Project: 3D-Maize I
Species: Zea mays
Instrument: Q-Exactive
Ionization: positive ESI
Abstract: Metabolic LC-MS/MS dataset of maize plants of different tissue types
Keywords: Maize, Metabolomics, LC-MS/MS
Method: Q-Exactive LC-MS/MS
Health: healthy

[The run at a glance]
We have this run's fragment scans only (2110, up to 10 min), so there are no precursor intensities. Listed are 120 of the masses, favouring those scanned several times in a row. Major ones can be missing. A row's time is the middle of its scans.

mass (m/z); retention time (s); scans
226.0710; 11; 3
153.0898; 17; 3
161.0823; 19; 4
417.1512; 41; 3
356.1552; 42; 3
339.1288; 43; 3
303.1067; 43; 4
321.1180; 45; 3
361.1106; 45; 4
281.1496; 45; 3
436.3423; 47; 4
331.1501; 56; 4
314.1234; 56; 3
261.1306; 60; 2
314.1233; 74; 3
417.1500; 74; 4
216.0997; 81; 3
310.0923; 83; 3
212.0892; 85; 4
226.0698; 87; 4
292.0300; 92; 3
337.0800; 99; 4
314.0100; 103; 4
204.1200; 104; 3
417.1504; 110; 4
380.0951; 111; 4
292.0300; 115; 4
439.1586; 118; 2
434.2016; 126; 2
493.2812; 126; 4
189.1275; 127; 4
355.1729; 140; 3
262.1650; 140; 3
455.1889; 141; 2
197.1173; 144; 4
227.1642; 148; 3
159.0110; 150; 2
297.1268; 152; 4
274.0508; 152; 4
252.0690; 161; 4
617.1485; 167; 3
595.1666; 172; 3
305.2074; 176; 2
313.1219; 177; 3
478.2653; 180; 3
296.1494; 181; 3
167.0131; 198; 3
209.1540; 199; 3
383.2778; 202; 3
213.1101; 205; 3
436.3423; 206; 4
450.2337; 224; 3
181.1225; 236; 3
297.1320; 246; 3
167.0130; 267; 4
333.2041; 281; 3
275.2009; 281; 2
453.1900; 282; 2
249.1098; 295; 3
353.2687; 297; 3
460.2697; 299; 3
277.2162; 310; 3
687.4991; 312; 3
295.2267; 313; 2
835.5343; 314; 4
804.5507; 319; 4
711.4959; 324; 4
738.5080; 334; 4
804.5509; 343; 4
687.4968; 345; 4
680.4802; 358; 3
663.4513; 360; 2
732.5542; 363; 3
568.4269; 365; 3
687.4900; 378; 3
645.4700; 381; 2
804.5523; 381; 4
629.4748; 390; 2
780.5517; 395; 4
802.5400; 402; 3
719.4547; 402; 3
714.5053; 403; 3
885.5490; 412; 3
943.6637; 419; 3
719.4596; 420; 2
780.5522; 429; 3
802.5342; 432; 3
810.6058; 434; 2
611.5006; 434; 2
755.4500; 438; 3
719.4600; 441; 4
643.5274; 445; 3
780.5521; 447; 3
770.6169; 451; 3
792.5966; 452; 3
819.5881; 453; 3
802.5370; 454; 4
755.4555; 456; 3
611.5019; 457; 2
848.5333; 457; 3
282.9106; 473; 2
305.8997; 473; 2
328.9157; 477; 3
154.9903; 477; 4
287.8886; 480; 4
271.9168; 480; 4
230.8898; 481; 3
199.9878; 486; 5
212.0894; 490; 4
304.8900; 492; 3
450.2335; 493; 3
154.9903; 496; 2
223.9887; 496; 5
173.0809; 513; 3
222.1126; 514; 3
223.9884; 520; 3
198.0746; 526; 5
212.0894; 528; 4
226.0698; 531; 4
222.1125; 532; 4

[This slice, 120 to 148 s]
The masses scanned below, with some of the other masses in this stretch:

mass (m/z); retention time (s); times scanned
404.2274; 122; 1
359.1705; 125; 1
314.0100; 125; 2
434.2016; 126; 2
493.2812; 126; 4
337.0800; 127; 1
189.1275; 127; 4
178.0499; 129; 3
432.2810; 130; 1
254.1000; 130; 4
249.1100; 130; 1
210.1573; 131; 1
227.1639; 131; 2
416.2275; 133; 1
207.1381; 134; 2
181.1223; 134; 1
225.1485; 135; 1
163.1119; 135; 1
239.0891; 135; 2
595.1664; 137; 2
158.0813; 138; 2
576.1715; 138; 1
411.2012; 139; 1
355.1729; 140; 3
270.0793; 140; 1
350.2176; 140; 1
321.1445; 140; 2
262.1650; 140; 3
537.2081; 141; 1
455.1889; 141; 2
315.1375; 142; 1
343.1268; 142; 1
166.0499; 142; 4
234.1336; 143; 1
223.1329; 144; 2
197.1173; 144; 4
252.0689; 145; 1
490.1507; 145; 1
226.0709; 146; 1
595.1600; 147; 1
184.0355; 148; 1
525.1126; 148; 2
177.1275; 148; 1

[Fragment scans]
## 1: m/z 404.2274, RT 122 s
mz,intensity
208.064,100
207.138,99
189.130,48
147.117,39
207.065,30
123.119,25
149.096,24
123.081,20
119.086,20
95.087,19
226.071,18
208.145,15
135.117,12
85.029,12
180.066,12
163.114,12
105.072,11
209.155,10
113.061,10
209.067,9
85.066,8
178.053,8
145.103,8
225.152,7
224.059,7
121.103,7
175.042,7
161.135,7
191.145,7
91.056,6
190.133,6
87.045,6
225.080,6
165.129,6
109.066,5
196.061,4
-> Likely formula C19H30O8 ([M+NH4]+, ion C19H34NO8+).
Annotated peaks:
209.155 C13H21O2+
207.138 C13H19O2+
207.065 C11H11O4+
196.061 C9H10NO4+
180.066 C9H10NO3+
149.096 C10H13O+
147.117 C11H15+
135.117 C10H15+
123.081 C8H11O+
119.086 C9H11+
109.066 C7H9O+
85.029 C4H5O2+

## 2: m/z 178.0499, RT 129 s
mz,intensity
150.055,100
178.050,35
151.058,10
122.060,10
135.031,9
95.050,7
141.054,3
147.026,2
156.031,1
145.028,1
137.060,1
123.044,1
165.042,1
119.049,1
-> Composition C9H8NO3+; not identified further.
Annotated peaks:
178.050 precursor
150.055 C8H8NO2+ loss of CO
122.060 C7H8NO+ loss of C2O2
95.050 C6H7O+ loss of C3HNO2

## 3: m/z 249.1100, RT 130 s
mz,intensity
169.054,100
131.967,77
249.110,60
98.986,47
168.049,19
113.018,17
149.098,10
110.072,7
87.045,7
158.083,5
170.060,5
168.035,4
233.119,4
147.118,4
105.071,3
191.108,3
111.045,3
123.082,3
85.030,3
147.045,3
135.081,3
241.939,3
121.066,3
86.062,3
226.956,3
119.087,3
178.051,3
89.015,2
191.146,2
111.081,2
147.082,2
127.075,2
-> Composition C12H18NaO4+; not identified further. This ion alone may not settle the call. Much of the strong signal is not assigned to this ion.

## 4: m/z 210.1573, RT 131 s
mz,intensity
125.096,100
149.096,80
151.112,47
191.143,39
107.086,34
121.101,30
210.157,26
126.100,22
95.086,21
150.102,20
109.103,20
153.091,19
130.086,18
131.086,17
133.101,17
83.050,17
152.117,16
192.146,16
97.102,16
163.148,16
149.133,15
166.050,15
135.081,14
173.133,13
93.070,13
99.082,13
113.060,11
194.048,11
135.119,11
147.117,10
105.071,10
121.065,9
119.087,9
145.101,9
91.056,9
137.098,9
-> Composition C13H21O2+; not identified further. What was isolated is the M+1 isotope of that ion.

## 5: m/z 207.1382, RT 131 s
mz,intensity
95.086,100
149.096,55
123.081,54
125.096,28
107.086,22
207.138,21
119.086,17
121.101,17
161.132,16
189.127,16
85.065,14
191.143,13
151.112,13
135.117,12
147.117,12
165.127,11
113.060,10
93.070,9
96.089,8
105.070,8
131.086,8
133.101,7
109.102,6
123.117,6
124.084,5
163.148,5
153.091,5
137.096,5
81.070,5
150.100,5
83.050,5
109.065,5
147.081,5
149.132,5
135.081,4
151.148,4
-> Composition C13H19O2+; not identified further.
Annotated peaks:
207.138 precursor
189.127 C13H17O+ loss of H2O
165.127 C11H17O+ loss of C2H2O
163.148 C12H19+ loss of CO2
161.132 C12H17+ loss of CH2O2
153.091 C9H13O2+ loss of C4H6
151.148 C11H19+ loss of C2O2
151.112 C10H15O+ loss of C3H4O
149.132 C11H17+ loss of C2H2O2
149.096 C10H13O+ loss of C3H6O
147.117 C11H15+ loss of C2H4O2
147.081 C10H11O+ loss of C3H8O
137.096 C9H13O+ loss of C4H6O
135.117 C10H15+ loss of C3H4O2
135.081 C9H11O+ loss of C4H8O
133.101 C10H13+ loss of C3H6O2
131.086 C10H11+ loss of C3H8O2
125.096 C8H13O+ loss of C5H6O
123.117 C9H15+ loss of C4H4O2
123.081 C8H11O+ loss of C5H8O
121.101 C9H13+ loss of C4H6O2
119.086 C9H11+ loss of C4H8O2
113.060 C6H9O2+ loss of C7H10
109.102 C8H13+ loss of C5H6O2
109.065 C7H9O+ loss of C6H10O
107.086 C8H11+
105.070 C8H9+
95.086 C7H11+
93.070 C7H9+
85.065 C5H9O+
83.050 C5H7O+
81.070 C6H9+

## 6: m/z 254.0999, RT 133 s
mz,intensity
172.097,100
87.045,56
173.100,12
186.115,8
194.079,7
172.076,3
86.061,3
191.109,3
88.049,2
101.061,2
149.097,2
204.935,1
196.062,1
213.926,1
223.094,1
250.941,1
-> Likely formula C10H17NO5 ([M+Na]+, ion C10H17NNaO5+). Class: Carboxylic acids and derivatives. This ion alone may not settle the call.
Annotated peaks:
194.079 C8H13NNaO3+ loss of C2H4O2
172.097 C8H14NO3+ loss of C2H3NaO2
87.045 C4H7O2+

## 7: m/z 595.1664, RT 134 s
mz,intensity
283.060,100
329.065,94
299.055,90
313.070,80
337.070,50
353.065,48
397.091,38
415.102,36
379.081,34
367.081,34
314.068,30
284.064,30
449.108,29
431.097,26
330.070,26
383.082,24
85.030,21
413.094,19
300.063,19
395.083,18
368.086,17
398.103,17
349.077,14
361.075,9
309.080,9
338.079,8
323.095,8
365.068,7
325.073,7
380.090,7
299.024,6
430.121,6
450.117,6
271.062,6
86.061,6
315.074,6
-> Composition C27H31O15+; not identified further.
Annotated peaks:
449.108 C21H21O11+
415.102 C21H19O9+
413.094 C14H21O14+
395.083 C14H19O13+
383.082 C13H19O13+
367.081 C20H15O7+
349.077 C13H17O11+
329.065 C17H13O7+
325.073 C18H13O6+
313.070 C17H13O6+
300.063 C16H12O6+•
299.055 C16H11O6+
299.024 C8H11O12+
283.060 C16H11O5+

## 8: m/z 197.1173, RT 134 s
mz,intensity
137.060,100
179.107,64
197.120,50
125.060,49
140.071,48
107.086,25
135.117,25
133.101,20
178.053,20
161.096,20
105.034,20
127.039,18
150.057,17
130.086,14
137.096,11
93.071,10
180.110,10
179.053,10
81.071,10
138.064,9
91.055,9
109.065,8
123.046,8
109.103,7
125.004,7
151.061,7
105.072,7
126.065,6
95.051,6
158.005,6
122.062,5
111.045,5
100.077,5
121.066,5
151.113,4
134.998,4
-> Composition C11H17O3+; not identified further.
Annotated peaks:
179.107 C11H15O2+ loss of H2O
161.096 C11H13O+ loss of 2 H2O
137.096 C9H13O+ loss of C2H4O2
137.060 C8H9O2+ loss of C3H8O
135.117 C10H15+ loss of CH2O3
133.101 C10H13+ loss of CH2O2 + H2O
127.039 C6H7O3+ loss of C5H10
125.060 C7H9O2+ loss of C4H8O
109.065 C7H9O+ loss of C4H8O2
107.086 C8H11+ loss of C3H6O3
105.034 C7H5O+
93.071 C7H9+
91.055 C7H7+
81.071 C6H9+

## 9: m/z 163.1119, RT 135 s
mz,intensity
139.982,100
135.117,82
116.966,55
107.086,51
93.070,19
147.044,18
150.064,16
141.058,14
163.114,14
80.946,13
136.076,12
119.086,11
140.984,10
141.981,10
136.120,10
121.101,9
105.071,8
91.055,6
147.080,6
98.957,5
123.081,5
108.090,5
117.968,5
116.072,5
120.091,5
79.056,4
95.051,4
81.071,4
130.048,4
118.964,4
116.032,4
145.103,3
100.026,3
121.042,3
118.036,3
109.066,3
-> Composition C11H15O+; not identified further. This ion alone may not settle the call. Much of the strong signal is not assigned to this ion.

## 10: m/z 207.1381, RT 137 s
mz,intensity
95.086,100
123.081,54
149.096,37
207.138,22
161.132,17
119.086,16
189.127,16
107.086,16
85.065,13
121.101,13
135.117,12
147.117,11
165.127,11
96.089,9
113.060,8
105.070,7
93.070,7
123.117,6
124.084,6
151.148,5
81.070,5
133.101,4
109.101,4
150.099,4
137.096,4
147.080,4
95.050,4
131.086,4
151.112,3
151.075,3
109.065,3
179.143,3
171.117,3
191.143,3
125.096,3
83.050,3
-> Composition C13H19O2+; not identified further.
Annotated peaks:
207.138 precursor
189.127 C13H17O+ loss of H2O
165.127 C11H17O+ loss of C2H2O
161.132 C12H17+ loss of CH2O2
151.148 C11H19+ loss of C2O2
149.096 C10H13O+ loss of C3H6O
147.117 C11H15+ loss of C2H4O2
147.080 C10H11O+ loss of C3H8O
137.096 C9H13O+ loss of C4H6O
135.117 C10H15+ loss of C3H4O2
133.101 C10H13+ loss of C3H6O2
123.117 C9H15+ loss of C4H4O2
123.081 C8H11O+ loss of C5H8O
121.101 C9H13+ loss of C4H6O2
119.086 C9H11+ loss of C4H8O2
113.060 C6H9O2+ loss of C7H10
109.101 C8H13+ loss of C5H6O2
107.086 C8H11+
105.070 C8H9+
95.086 C7H11+
93.070 C7H9+
85.065 C5H9O+
81.070 C6H9+

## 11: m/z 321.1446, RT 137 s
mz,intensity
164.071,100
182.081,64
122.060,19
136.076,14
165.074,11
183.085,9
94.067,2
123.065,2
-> Composition C16H21N2O5+; not identified further.
Annotated peaks:
182.081 C9H12NO3+
164.071 C9H10NO2+
136.076 C8H10NO+
122.060 C7H8NO+

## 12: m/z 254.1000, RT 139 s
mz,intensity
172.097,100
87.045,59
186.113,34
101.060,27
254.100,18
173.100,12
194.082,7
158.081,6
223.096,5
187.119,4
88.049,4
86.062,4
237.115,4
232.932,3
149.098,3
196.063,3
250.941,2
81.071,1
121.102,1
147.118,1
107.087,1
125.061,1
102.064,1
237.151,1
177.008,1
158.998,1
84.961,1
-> [M+Na]+ of C10H17NO5; best candidate, uncertain: 2-[acetyl(2-acetyloxyethyl)amino]ethyl acetate, CC(=O)OCCN(CCOC(C)=O)C(C)=O. Class: Carboxylic acids and derivatives.
Annotated peaks:
254.100 precursor
194.082 C10H12NO3+
186.113 C9H16NO3+ loss of CHNaO2
172.097 C8H14NO3+ loss of C2H3NaO2
158.081 C7H12NO3+ loss of C3H5NaO2
101.060 C5H9O2+
87.045 C4H7O2+
Possible structures for C10H17NO5 [M+Na]+ (probability):
2-[acetyl(2-acetyloxyethyl)amino]ethyl acetate, CC(=O)OCCN(CCOC(C)=O)C(C)=O, p=0.63
none of these, p=0.37

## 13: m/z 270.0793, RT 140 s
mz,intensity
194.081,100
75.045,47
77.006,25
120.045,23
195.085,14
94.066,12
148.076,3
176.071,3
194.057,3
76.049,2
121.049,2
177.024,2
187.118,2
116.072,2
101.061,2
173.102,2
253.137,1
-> Tentative composition C12H16NO4S+.
Annotated peaks:
194.081 C10H12NO3+ loss of C2H4OS
120.045 C7H6NO+
94.066 C6H8N+
77.006 C2H5OS+
75.045 C3H7O2+

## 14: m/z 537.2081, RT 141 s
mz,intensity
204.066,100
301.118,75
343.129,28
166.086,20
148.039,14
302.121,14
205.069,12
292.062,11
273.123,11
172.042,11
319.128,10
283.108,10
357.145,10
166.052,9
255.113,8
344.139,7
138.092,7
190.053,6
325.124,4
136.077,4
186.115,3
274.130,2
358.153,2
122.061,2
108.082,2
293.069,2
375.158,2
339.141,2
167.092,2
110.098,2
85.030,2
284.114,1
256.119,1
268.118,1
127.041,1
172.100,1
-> Tentative composition C25H33N2O11+.
Annotated peaks:
357.145 C19H21N2O5+
343.129 C18H19N2O5+
319.128 C13H21NO8+•
301.118 C16H17N2O4+
292.062 C17H10NO4+
283.108 C16H15N2O3+
255.113 C15H15N2O2+
204.066 C11H10NO3+
166.086 C9H12NO2+
148.039 C8H6NO2+
138.092 C8H12NO+

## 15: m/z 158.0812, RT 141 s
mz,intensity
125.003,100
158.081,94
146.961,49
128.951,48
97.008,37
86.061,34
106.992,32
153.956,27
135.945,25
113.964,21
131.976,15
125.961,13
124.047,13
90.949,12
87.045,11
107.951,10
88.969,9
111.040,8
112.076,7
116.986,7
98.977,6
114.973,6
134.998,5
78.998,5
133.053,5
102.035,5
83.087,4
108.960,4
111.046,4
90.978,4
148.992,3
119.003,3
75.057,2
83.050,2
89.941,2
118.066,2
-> Composition C7H12NO3+; not identified further. This ion alone may not settle the call. Much of the strong signal is not assigned to this ion.

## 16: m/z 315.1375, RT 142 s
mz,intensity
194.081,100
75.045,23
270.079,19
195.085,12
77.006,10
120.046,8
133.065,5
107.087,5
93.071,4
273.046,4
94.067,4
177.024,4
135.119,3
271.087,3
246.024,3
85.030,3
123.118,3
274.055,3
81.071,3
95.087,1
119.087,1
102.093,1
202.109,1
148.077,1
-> Mass differences fit C2H7N to 270.079. By mass alone: 75.045 C3H7O2+. Tentative formulas, best first: C14H23N2O4S+, score 0.15.

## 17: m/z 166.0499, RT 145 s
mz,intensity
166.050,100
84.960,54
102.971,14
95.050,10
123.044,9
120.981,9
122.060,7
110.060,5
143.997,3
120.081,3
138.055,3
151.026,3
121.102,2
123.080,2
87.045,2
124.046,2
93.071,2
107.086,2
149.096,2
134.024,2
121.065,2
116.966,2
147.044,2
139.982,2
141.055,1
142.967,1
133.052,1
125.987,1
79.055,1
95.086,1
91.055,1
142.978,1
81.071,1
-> Composition C8H8NO3+; not identified further. May be an in-source fragment.

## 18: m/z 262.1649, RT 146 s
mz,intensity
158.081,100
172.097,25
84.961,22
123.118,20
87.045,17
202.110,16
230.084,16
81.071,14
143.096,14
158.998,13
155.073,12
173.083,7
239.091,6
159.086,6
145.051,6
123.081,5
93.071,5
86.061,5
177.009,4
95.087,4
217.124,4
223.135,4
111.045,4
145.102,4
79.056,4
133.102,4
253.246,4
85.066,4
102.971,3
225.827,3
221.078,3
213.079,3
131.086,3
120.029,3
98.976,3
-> Tentative composition C12H24NO5+.

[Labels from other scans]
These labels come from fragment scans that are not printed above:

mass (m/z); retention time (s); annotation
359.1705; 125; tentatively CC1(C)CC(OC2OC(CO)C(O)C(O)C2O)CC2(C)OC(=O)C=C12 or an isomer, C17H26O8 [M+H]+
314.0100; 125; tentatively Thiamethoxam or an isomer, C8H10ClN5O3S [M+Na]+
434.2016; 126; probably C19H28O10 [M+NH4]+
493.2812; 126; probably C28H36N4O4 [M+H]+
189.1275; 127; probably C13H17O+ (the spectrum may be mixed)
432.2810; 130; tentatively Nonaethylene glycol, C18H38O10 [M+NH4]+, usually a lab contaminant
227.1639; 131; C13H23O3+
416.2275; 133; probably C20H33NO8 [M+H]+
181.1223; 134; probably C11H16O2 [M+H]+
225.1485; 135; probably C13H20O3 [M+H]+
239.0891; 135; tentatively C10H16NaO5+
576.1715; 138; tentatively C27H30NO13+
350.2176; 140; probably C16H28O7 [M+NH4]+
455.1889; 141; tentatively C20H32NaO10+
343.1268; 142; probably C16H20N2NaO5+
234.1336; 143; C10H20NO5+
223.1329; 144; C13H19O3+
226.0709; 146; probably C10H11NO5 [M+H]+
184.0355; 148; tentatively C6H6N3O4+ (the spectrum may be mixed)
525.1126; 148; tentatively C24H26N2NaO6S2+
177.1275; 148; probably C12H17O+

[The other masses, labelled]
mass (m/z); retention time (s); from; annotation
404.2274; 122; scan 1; probably C19H30O8 [M+NH4]+
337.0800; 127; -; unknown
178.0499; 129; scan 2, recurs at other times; C9H8NO3+ (perhaps background, or a peak's tail)
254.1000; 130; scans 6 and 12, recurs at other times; tentatively 2-[acetyl(2-acetyloxyethyl)amino]ethyl acetate, C10H17NO5 [M+Na]+, usually a lab contaminant (perhaps background, or a peak's tail)
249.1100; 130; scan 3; probably C12H18NaO4+ (the spectrum may be mixed)
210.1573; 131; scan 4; perhaps an isotope peak of C13H21O2+
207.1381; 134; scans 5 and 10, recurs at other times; C13H19O2+ (perhaps background, or a peak's tail)
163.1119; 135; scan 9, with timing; probably [M+H-H2O]+ of the molecule that gives 181.1223 (C11H16O2)
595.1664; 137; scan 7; C27H31O15+
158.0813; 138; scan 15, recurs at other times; probably C7H12NO3+ (the spectrum may be mixed) (perhaps background, or a peak's tail)
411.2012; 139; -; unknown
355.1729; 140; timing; probably [M+Na]+ of the molecule that gives 350.2176 (C16H28O7)
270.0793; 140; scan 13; tentatively C12H16NO4S+
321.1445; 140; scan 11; C16H21N2O5+
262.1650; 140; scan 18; tentatively C12H24NO5+
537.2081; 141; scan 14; tentatively C25H33N2O11+
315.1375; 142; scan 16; unknown
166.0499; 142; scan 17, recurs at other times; probably C8H8NO3+ (perhaps background, or a peak's tail)
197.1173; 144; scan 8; C11H17O3+
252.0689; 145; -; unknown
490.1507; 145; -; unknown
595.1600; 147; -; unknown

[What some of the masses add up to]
- At 134 s, 2 masses probably come from one molecule, C11H16O2: 181.1223 [M+H]+ and 163.1119 [M+H-H2O]+.
- At 140 s, 2 masses probably come from one molecule, C16H28O7: 350.2176 [M+NH4]+ and 355.1729 [M+Na]+.